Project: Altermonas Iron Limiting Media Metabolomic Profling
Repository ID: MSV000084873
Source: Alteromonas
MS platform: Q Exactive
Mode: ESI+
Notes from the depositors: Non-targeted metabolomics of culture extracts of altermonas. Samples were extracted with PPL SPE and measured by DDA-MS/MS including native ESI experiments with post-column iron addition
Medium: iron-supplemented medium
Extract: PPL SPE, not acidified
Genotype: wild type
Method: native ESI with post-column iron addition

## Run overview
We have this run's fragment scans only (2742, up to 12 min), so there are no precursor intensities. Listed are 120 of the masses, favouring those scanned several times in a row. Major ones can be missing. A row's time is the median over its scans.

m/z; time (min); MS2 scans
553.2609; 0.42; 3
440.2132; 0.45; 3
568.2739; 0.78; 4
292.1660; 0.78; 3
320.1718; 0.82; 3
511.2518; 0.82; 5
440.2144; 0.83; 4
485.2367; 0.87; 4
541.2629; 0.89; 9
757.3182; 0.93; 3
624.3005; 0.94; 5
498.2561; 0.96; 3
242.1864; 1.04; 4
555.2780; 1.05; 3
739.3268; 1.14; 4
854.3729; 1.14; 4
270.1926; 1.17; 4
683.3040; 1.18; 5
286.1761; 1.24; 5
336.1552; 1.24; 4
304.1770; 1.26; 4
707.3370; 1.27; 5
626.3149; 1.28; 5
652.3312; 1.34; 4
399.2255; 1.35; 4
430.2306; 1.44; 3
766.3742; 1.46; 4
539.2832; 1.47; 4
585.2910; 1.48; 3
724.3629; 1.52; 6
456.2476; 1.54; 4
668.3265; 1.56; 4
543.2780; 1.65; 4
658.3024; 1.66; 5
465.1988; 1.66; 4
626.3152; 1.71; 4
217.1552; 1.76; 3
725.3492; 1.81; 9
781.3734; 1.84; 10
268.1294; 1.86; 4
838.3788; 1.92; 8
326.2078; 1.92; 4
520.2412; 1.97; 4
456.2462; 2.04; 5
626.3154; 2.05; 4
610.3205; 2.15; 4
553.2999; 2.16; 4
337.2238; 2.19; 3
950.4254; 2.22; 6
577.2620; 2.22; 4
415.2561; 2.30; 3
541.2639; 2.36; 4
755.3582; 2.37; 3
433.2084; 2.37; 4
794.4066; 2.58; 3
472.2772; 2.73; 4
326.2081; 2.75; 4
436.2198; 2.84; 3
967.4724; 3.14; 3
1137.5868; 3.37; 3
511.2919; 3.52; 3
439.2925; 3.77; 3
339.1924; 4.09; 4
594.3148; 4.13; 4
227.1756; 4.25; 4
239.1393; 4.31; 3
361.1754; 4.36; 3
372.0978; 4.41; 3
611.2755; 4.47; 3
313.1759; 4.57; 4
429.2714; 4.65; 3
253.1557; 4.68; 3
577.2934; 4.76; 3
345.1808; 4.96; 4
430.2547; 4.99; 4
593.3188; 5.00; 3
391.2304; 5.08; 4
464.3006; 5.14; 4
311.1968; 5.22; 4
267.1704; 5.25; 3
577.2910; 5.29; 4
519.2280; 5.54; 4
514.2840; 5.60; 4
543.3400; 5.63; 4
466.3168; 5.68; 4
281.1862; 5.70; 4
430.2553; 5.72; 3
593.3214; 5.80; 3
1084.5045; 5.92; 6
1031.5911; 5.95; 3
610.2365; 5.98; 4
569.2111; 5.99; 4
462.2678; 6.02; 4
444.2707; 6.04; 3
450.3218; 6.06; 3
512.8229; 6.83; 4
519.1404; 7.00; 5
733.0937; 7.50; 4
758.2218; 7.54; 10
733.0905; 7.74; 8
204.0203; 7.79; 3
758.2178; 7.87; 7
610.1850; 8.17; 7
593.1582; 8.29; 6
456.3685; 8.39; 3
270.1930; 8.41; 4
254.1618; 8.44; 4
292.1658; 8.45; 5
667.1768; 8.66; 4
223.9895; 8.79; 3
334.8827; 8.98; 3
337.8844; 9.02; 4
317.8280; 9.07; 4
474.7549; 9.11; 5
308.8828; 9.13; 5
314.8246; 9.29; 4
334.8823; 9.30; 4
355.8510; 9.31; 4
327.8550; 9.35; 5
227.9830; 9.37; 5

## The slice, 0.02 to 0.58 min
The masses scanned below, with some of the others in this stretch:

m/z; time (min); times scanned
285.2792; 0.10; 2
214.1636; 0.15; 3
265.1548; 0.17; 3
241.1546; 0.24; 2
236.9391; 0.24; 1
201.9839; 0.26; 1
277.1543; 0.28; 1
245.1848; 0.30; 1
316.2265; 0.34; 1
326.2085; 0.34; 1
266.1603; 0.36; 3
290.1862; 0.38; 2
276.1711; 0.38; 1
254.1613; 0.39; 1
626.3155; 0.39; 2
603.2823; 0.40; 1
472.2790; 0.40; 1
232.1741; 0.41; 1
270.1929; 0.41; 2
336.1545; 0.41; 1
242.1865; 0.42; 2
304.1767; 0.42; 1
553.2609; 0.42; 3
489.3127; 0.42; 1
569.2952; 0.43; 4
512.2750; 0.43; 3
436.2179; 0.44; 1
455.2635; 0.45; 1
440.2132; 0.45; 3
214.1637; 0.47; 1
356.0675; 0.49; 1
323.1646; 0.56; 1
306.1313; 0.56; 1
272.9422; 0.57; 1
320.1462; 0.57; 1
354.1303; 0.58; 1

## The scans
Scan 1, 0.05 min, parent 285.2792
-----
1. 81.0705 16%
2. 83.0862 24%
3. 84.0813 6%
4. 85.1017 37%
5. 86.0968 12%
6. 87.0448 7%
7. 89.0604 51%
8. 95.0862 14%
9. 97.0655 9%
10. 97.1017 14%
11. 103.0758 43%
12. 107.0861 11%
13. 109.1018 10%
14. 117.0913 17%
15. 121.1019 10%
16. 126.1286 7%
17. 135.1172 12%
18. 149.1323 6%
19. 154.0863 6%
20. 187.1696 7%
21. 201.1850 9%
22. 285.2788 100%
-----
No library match. No formula scored well. Low-mass fragments fit 117.0913 C6H13O2+, 103.0758 C5H11O2+, 97.1017 C7H13+, 89.0604 C4H9O2+, 85.1017 C6H13+, 84.0813 C5H10N+, 83.0862 C6H11+, 81.0705 C6H9+. Often a marker: 89.0604 (polyethylene glycol unit); isomers are possible.

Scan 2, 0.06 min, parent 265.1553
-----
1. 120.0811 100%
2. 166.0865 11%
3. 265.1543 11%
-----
Likely Phenylalanylvaline, CC(C)C(NC(=O)C(N)Cc1ccccc1)C(=O)O or a close isomer (C14H20N2O3, [M+H]+).
Chance of each structure for C14H20N2O3 [M+H]+: Phenylalanylvaline, CC(C)C(NC(=O)C(N)Cc1ccccc1)C(=O)O: 0.38; none of these: 0.62
Assigned peaks: m/z 265.1543 C14H21N2O3+ (precursor); m/z 166.0865 C9H12NO2+ (loss of C5H9NO); m/z 120.0811 C8H10N+

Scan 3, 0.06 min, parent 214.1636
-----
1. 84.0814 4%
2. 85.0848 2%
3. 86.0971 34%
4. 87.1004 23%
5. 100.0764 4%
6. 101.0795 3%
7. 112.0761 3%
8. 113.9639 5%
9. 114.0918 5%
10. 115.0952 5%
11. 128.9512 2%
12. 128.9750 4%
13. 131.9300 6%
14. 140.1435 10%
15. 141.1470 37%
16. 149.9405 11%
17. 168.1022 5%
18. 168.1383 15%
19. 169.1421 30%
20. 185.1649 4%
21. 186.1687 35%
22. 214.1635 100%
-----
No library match. No formula scored well. Losses from the precursor: CO to 186.1687, CH3NO to 169.1421. Low-mass fragments fit 140.1435 C9H18N+, 86.0971 C5H12N+, 84.0814 C5H10N+. Often a marker: 86.0971 (leucine or isoleucine immonium); isomers are possible.

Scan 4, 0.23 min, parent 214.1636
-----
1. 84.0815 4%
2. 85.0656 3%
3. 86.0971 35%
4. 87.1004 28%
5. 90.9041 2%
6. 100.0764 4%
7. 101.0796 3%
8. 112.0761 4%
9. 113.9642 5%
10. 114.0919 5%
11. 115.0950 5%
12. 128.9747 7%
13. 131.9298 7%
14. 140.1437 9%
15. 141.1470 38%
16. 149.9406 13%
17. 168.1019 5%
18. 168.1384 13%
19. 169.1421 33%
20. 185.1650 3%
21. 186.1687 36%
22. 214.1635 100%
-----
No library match. No formula scored well. Losses from the precursor: CO to 186.1687, CH3NO to 169.1421. Low-mass fragments fit 140.1437 C9H18N+, 86.0971 C5H12N+. Often a marker: 86.0971 (leucine or isoleucine immonium); isomers are possible.

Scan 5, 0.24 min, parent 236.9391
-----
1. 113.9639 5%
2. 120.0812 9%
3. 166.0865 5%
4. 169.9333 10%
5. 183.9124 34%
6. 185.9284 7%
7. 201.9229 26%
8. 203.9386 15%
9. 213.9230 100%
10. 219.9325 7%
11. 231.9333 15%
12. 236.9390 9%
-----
Likely inorganic or metal-containing ion.

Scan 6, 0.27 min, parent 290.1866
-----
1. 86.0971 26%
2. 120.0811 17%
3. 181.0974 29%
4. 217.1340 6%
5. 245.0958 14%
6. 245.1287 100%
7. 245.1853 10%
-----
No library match. Candidate ion formulas, none certain: C16H24N3O2+ 0.84. If right, neutral C16H23N3O2, [M+H]+. If C16H24N3O2+: fragment formulas: 245.1287 C14H17N2O2+, 217.1340 C13H17N2O+, 181.0974 C9H13N2O2+, 120.0811 C8H10N+, 86.0971 C5H12N+. Losses from the precursor: C2H7N to 245.1287.

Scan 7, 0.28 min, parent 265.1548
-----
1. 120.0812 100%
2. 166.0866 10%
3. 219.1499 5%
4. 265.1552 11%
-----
Likely Phenylalanylvaline, CC(C)C(NC(=O)C(N)Cc1ccccc1)C(=O)O or a close isomer (C14H20N2O3, [M+H]+). Likely class: Carboxylic acids and derivatives.
Chance of each structure for C14H20N2O3 [M+H]+: Phenylalanylvaline, CC(C)C(NC(=O)C(N)Cc1ccccc1)C(=O)O: 0.40; none of these: 0.60
Assigned peaks: m/z 265.1552 C14H21N2O3+ (precursor); m/z 219.1499 C13H19N2O+ (loss of CH2O2); m/z 166.0866 C9H12NO2+ (loss of C5H9NO); m/z 120.0812 C8H10N+

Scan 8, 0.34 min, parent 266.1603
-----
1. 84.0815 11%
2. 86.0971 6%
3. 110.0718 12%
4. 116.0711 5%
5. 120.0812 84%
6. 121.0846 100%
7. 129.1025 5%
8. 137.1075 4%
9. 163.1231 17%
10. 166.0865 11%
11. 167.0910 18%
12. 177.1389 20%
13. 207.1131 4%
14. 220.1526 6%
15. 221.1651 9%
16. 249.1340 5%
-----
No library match. No formula scored well. Low-mass fragments fit 163.1231 C10H15N2+, 110.0718 C5H8N3+, 86.0971 C5H12N+, 84.0815 C5H10N+.

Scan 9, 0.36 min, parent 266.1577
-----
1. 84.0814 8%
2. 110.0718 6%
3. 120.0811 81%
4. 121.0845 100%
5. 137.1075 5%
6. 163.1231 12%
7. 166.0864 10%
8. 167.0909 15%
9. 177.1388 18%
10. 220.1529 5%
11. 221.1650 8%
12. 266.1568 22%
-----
Tentative composition C14H21N2O3+. What was isolated is the M+1 isotope of that ion.

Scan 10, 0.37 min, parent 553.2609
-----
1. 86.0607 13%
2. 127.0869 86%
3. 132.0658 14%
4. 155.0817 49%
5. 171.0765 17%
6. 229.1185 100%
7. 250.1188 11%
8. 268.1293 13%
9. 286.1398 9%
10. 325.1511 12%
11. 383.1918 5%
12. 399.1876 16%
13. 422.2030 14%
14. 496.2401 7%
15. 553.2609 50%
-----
Tentatively NCC(=O)N1CCCC1C(=O)N1CC(O)CC1C(=O)NCC(=O)N1CCCC1C(=O)N1CC(O)CC1C(=O)O or a related isomer (C24H36N6O9, [M+H]+). Likely class: Carboxylic acids and derivatives.
Assigned peaks: m/z 553.2609 C24H37N6O9+ (precursor); m/z 496.2401 C22H34N5O8+ (loss of C2H3NO); m/z 422.2030 C19H28N5O6+; m/z 399.1876 C17H27N4O7+; m/z 383.1918 C17H27N4O6+; m/z 325.1511 C14H21N4O5+; m/z 286.1398 C12H20N3O5+; m/z 268.1293 C12H18N3O4+; m/z 250.1188 C12H16N3O3+; m/z 229.1185 C10H17N2O4+; m/z 171.0765 C7H11N2O3+; m/z 155.0817 C7H11N2O2+; m/z 132.0658 C5H10NO3+; m/z 127.0869 C6H11N2O+; m/z 86.0607 C4H8NO+

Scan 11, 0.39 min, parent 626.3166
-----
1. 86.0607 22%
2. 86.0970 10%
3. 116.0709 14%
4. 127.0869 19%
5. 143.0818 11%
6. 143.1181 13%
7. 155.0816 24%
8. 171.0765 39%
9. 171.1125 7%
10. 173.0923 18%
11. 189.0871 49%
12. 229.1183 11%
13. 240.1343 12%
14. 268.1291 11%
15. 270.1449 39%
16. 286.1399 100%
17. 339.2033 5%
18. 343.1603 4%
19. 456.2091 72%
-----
C27H44N7O10+; most likely C27H43N7O10 as [M+H]+. No structure assigned.
Assigned peaks: m/z 456.2091 C19H30N5O8+; m/z 339.2033 C16H27N4O4+; m/z 286.1399 C12H20N3O5+; m/z 270.1449 C12H20N3O4+; m/z 268.1291 C12H18N3O4+; m/z 240.1343 C11H18N3O3+; m/z 229.1183 C10H17N2O4+; m/z 189.0871 C7H13N2O4+; m/z 173.0923 C7H13N2O3+; m/z 171.1125 C8H15N2O2+; m/z 171.0765 C7H11N2O3+; m/z 155.0816 C7H11N2O2+; m/z 143.1181 C7H15N2O+; m/z 143.0818 C6H11N2O2+; m/z 127.0869 C6H11N2O+; m/z 116.0709 C5H10NO2+; m/z 86.0970 C5H12N+; m/z 86.0607 C4H8NO+

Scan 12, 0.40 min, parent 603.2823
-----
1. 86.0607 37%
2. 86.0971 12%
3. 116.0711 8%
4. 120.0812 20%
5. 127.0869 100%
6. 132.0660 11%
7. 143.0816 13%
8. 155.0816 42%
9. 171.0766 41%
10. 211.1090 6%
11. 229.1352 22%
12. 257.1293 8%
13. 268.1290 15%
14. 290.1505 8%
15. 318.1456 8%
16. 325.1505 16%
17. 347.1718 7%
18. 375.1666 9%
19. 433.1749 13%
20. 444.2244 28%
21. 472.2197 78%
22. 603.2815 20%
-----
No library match. Candidate ion formulas, none certain: C33H39N4O7+ 0.18; C25H43N6O9S+ 0.14. Low-mass fragments fit 171.0766 C7H11N2O3+, 155.0816 C7H11N2O2+, 143.0816 C6H11N2O2+, 132.0660 C5H10NO3+, 127.0869 C6H11N2O+, 120.0812 C8H10N+, 116.0711 C5H10NO2+, 86.0971 C5H12N+, 86.0607 C4H8NO+. Often a marker: 120.0812 (phenylalanine immonium); isomers are possible.

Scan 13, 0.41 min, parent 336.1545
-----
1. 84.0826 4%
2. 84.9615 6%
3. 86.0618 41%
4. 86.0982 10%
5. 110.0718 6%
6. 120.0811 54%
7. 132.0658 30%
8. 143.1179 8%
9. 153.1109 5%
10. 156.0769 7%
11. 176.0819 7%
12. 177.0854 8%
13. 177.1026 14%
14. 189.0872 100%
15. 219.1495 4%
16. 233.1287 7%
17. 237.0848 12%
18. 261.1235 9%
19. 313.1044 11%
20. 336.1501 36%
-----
Tentative composition C16H22N3O5+. A better scan would help confirm this.
Chance of each structure for C16H21N3O5 [M+H]+: NC(Cc1ccccc1)C(=O)NCC(=O)N1CC(O)CC1C(=O)O (in silico): 0.11; none of these: 0.89
Assigned peaks: m/z 261.1235 C14H17N2O3+ (loss of C2H5NO2); m/z 233.1287 C13H17N2O2+; m/z 219.1495 C13H19N2O+; m/z 189.0872 C7H13N2O4+; m/z 177.1026 C10H13N2O+; m/z 176.0819 C9H10N3O+; m/z 156.0769 C6H10N3O2+; m/z 143.1179 C7H15N2O+; m/z 132.0658 C5H10NO3+; m/z 120.0811 C8H10N+; m/z 110.0718 C5H8N3+

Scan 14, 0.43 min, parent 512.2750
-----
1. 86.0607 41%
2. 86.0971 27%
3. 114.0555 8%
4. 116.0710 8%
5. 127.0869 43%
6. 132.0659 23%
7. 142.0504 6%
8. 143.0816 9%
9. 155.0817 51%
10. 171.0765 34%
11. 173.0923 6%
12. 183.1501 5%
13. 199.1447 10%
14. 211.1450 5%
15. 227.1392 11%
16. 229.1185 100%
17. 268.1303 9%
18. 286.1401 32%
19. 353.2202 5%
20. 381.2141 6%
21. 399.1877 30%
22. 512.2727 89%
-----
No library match. Candidate ion formulas, none certain: C28H38N3O6+ 0.24. Low-mass fragments fit 173.0923 C7H13N2O3+, 171.0765 C7H11N2O3+, 155.0817 C7H11N2O2+, 143.0816 C6H11N2O2+, 142.0504 C6H8NO3+, 132.0659 C5H10NO3+, 127.0869 C6H11N2O+, 116.0710 C5H10NO2+, 114.0555 C5H8NO2+, 86.0971 C5H12N+, 86.0607 C4H8NO+. Often a marker: 86.0971 (leucine or isoleucine immonium); isomers are possible.

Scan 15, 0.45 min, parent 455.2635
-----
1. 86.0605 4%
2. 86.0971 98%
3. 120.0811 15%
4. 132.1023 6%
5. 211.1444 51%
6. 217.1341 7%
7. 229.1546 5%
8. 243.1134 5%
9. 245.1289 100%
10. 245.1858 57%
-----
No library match. No formula scored well. Low-mass fragments fit 132.1023 C6H14NO2+, 120.0811 C8H10N+, 86.0971 C5H12N+. Often a marker: 86.0971 (leucine or isoleucine immonium); isomers are possible.

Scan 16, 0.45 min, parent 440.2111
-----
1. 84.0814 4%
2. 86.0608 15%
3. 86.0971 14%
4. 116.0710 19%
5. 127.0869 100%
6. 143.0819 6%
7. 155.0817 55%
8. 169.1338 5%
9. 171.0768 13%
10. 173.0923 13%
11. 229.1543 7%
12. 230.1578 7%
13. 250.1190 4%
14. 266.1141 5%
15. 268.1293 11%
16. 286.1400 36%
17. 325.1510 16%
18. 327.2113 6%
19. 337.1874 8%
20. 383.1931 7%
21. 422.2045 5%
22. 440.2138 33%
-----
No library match. No formula scored well. Low-mass fragments fit 173.0923 C7H13N2O3+, 171.0768 C7H11N2O3+, 169.1338 C9H17N2O+, 155.0817 C7H11N2O2+, 143.0819 C6H11N2O2+, 127.0869 C6H11N2O+, 116.0710 C5H10NO2+, 86.0971 C5H12N+.

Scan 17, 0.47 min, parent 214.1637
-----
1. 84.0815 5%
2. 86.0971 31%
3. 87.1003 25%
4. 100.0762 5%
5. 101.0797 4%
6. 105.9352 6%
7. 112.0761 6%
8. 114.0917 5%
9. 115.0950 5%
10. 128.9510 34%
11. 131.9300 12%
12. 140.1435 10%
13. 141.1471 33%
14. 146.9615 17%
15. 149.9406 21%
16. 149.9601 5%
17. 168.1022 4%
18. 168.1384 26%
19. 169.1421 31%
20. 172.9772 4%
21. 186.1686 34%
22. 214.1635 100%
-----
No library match. No formula scored well. Losses from the precursor: CO to 186.1686, CH3NO to 169.1421. Low-mass fragments fit 140.1435 C9H18N+, 86.0971 C5H12N+, 84.0815 C5H10N+. Often a marker: 86.0971 (leucine or isoleucine immonium), 84.0815 (lysine or pipecolate immonium); isomers are possible.

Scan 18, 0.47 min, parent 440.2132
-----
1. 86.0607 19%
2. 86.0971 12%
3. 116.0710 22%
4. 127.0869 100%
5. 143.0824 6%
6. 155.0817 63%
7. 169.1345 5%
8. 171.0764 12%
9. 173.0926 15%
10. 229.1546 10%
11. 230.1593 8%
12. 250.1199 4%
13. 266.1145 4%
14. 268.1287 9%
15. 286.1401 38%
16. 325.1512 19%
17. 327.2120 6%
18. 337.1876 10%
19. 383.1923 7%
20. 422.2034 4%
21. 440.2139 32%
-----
Likely NCC(=O)N1CCCC1C(=O)N1CC(O)CC1C(=O)NCC(=O)N1CCCC1C(=O)O or a close isomer (C19H29N5O7, [M+H]+).
Assigned peaks: m/z 440.2139 C19H30N5O7+ (precursor); m/z 422.2034 C19H28N5O6+ (loss of H2O); m/z 383.1923 C17H27N4O6+ (loss of C2H3NO); m/z 337.1876 C16H25N4O4+; m/z 325.1512 C14H21N4O5+; m/z 286.1401 C12H20N3O5+; m/z 268.1287 C12H18N3O4+; m/z 266.1145 C12H16N3O4+; m/z 229.1546 C11H21N2O3+; m/z 173.0926 C7H13N2O3+; m/z 171.0764 C7H11N2O3+; m/z 169.1345 C9H17N2O+; m/z 155.0817 C7H11N2O2+; m/z 143.0824 C6H11N2O2+; m/z 127.0869 C6H11N2O+; m/z 116.0710 C5H10NO2+; m/z 86.0971 C5H12N+; m/z 86.0607 C4H8NO+

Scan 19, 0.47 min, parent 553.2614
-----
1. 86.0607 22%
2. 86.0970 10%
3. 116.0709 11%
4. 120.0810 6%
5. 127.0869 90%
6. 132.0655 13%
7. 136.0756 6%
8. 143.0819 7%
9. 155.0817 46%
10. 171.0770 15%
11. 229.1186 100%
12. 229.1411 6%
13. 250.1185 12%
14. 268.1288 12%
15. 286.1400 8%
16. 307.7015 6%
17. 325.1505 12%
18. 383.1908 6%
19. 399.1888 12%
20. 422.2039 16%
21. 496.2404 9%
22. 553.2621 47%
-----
Tentatively NCC(=O)N1CCCC1C(=O)N1CC(O)CC1C(=O)NCC(=O)N1CCCC1C(=O)N1CC(O)CC1C(=O)O or a related isomer (C24H36N6O9, [M+H]+). Likely class: Carboxylic acids and derivatives.
Assigned peaks: m/z 553.2621 C24H37N6O9+ (precursor); m/z 496.2404 C22H34N5O8+ (loss of C2H3NO); m/z 422.2039 C19H28N5O6+; m/z 399.1888 C17H27N4O7+; m/z 286.1400 C12H20N3O5+; m/z 268.1288 C12H18N3O4+; m/z 250.1185 C12H16N3O3+; m/z 229.1411 C8H17N6O2+; m/z 229.1186 C10H17N2O4+; m/z 171.0770 C7H11N2O3+; m/z 155.0817 C7H11N2O2+; m/z 143.0819 C6H11N2O2+; m/z 136.0756 C8H10NO+; m/z 132.0655 C5H10NO3+; m/z 127.0869 C6H11N2O+; m/z 120.0810 C8H10N+; m/z 116.0709 C5H10NO2+; m/z 86.0970 C5H12N+; m/z 86.0607 C4H8NO+

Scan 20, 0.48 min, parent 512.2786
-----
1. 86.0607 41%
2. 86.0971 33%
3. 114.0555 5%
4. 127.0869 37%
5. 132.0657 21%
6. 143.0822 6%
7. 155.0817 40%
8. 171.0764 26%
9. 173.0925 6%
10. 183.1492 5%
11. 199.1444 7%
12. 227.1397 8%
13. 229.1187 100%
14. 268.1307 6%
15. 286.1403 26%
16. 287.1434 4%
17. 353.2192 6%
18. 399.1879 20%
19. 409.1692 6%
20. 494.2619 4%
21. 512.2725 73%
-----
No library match. Candidate ion formulas, none certain: C25H42N3O6S+ 0.11. Low-mass fragments fit 173.0925 C7H13N2O3+, 171.0764 C7H11N2O3+, 155.0817 C7H11N2O2+, 143.0822 C6H11N2O2+, 132.0657 C5H10NO3+, 127.0869 C6H11N2O+, 86.0971 C5H12N+, 86.0607 C4H8NO+. Often a marker: 86.0971 (leucine or isoleucine immonium); isomers are possible.

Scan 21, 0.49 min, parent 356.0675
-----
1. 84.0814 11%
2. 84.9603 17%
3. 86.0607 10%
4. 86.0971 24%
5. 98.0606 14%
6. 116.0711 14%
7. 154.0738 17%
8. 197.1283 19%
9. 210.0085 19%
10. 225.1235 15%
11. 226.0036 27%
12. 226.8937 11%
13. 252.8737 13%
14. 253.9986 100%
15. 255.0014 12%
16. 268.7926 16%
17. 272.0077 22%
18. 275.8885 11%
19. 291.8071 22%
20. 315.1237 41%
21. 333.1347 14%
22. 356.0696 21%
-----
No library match. No formula scored well. Losses from the precursor: C6H10O4 to 210.0085. Low-mass fragments fit 116.0711 C5H10NO2+, 98.0606 C5H8NO+, 86.0971 C5H12N+, 86.0607 C4H8NO+, 84.0814 C5H10N+. Often a marker: 86.0971 (leucine or isoleucine immonium); isomers are possible.

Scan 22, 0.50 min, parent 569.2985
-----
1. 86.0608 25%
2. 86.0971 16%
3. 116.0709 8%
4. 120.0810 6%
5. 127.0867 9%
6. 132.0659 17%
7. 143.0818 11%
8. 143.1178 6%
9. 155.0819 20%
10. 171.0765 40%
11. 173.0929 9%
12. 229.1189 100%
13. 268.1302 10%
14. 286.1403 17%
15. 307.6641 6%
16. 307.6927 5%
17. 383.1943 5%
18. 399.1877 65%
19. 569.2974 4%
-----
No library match. No formula scored well. Low-mass fragments fit 171.0765 C7H11N2O3+, 155.0819 C7H11N2O2+, 143.1178 C7H15N2O+, 143.0818 C6H11N2O2+, 132.0659 C5H10NO3+, 127.0867 C6H11N2O+, 120.0810 C8H10N+, 116.0709 C5H10NO2+, 86.0971 C5H12N+. Often a marker: 86.0971 (leucine or isoleucine immonium); isomers are possible.

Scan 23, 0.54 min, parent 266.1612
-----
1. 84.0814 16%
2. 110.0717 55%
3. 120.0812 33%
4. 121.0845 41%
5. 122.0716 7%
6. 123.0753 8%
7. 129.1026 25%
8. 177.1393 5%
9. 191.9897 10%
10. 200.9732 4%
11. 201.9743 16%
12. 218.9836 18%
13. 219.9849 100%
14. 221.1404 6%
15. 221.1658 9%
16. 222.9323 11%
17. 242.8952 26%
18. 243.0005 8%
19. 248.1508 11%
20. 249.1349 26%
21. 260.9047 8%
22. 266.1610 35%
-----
Tentative composition C12H20N5O2+. This ion alone may not settle the call.
Assigned peaks: m/z 266.1610 C12H20N5O2+ (precursor); m/z 249.1349 C12H17N4O2+ (loss of NH3); m/z 248.1508 C12H18N5O+ (loss of H2O); m/z 177.1393 C11H17N2+ (loss of CH3N3O2); m/z 129.1026 C6H13N2O+; m/z 122.0716 C6H8N3+; m/z 120.0812 C8H10N+; m/z 110.0717 C5H8N3+; m/z 84.0814 C5H10N+

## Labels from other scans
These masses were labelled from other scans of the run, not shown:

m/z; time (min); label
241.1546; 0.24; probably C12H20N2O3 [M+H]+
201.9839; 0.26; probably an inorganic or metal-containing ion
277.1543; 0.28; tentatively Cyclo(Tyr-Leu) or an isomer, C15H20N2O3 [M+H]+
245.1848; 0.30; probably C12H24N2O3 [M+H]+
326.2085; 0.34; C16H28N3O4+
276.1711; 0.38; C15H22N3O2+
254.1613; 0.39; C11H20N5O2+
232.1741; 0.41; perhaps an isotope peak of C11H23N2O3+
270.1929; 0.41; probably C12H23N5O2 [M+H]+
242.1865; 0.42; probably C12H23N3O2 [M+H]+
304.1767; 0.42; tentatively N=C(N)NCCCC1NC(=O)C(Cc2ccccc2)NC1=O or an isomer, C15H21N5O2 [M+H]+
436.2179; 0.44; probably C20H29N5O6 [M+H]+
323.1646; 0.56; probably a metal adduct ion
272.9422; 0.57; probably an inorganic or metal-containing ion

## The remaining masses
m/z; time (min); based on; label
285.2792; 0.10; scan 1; unassigned
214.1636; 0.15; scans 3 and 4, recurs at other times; unassigned (perhaps background, or a peak's tail)
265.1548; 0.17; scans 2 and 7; likely Phenylalanylvaline or an isomer, C14H20N2O3 [M+H]+
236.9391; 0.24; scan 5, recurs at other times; probably an inorganic or metal-containing ion (perhaps background, or a peak's tail)
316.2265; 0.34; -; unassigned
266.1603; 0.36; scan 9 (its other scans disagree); perhaps an isotope peak of C14H21N2O3+
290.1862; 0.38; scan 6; unassigned
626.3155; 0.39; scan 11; probably C27H43N7O10 [M+H]+
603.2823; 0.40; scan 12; unassigned
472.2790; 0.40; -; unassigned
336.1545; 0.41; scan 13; tentatively C16H22N3O5+
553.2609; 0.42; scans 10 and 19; tentatively NCC(=O)N1CCCC1C(=O)N1CC(O)CC1C(=O)NCC(=O)N1CCCC1C(=O)N1CC(O)CC1C(=O)O or an isomer, C24H36N6O9 [M+H]+
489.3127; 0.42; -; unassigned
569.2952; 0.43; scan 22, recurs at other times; unassigned (perhaps background, or a peak's tail)
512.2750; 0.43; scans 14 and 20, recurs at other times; unassigned (perhaps background, or a peak's tail)
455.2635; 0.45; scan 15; unassigned
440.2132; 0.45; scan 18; likely NCC(=O)N1CCCC1C(=O)N1CC(O)CC1C(=O)NCC(=O)N1CCCC1C(=O)O or an isomer, C19H29N5O7 [M+H]+
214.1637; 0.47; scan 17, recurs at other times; unassigned (perhaps background, or a peak's tail)
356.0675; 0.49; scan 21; unassigned
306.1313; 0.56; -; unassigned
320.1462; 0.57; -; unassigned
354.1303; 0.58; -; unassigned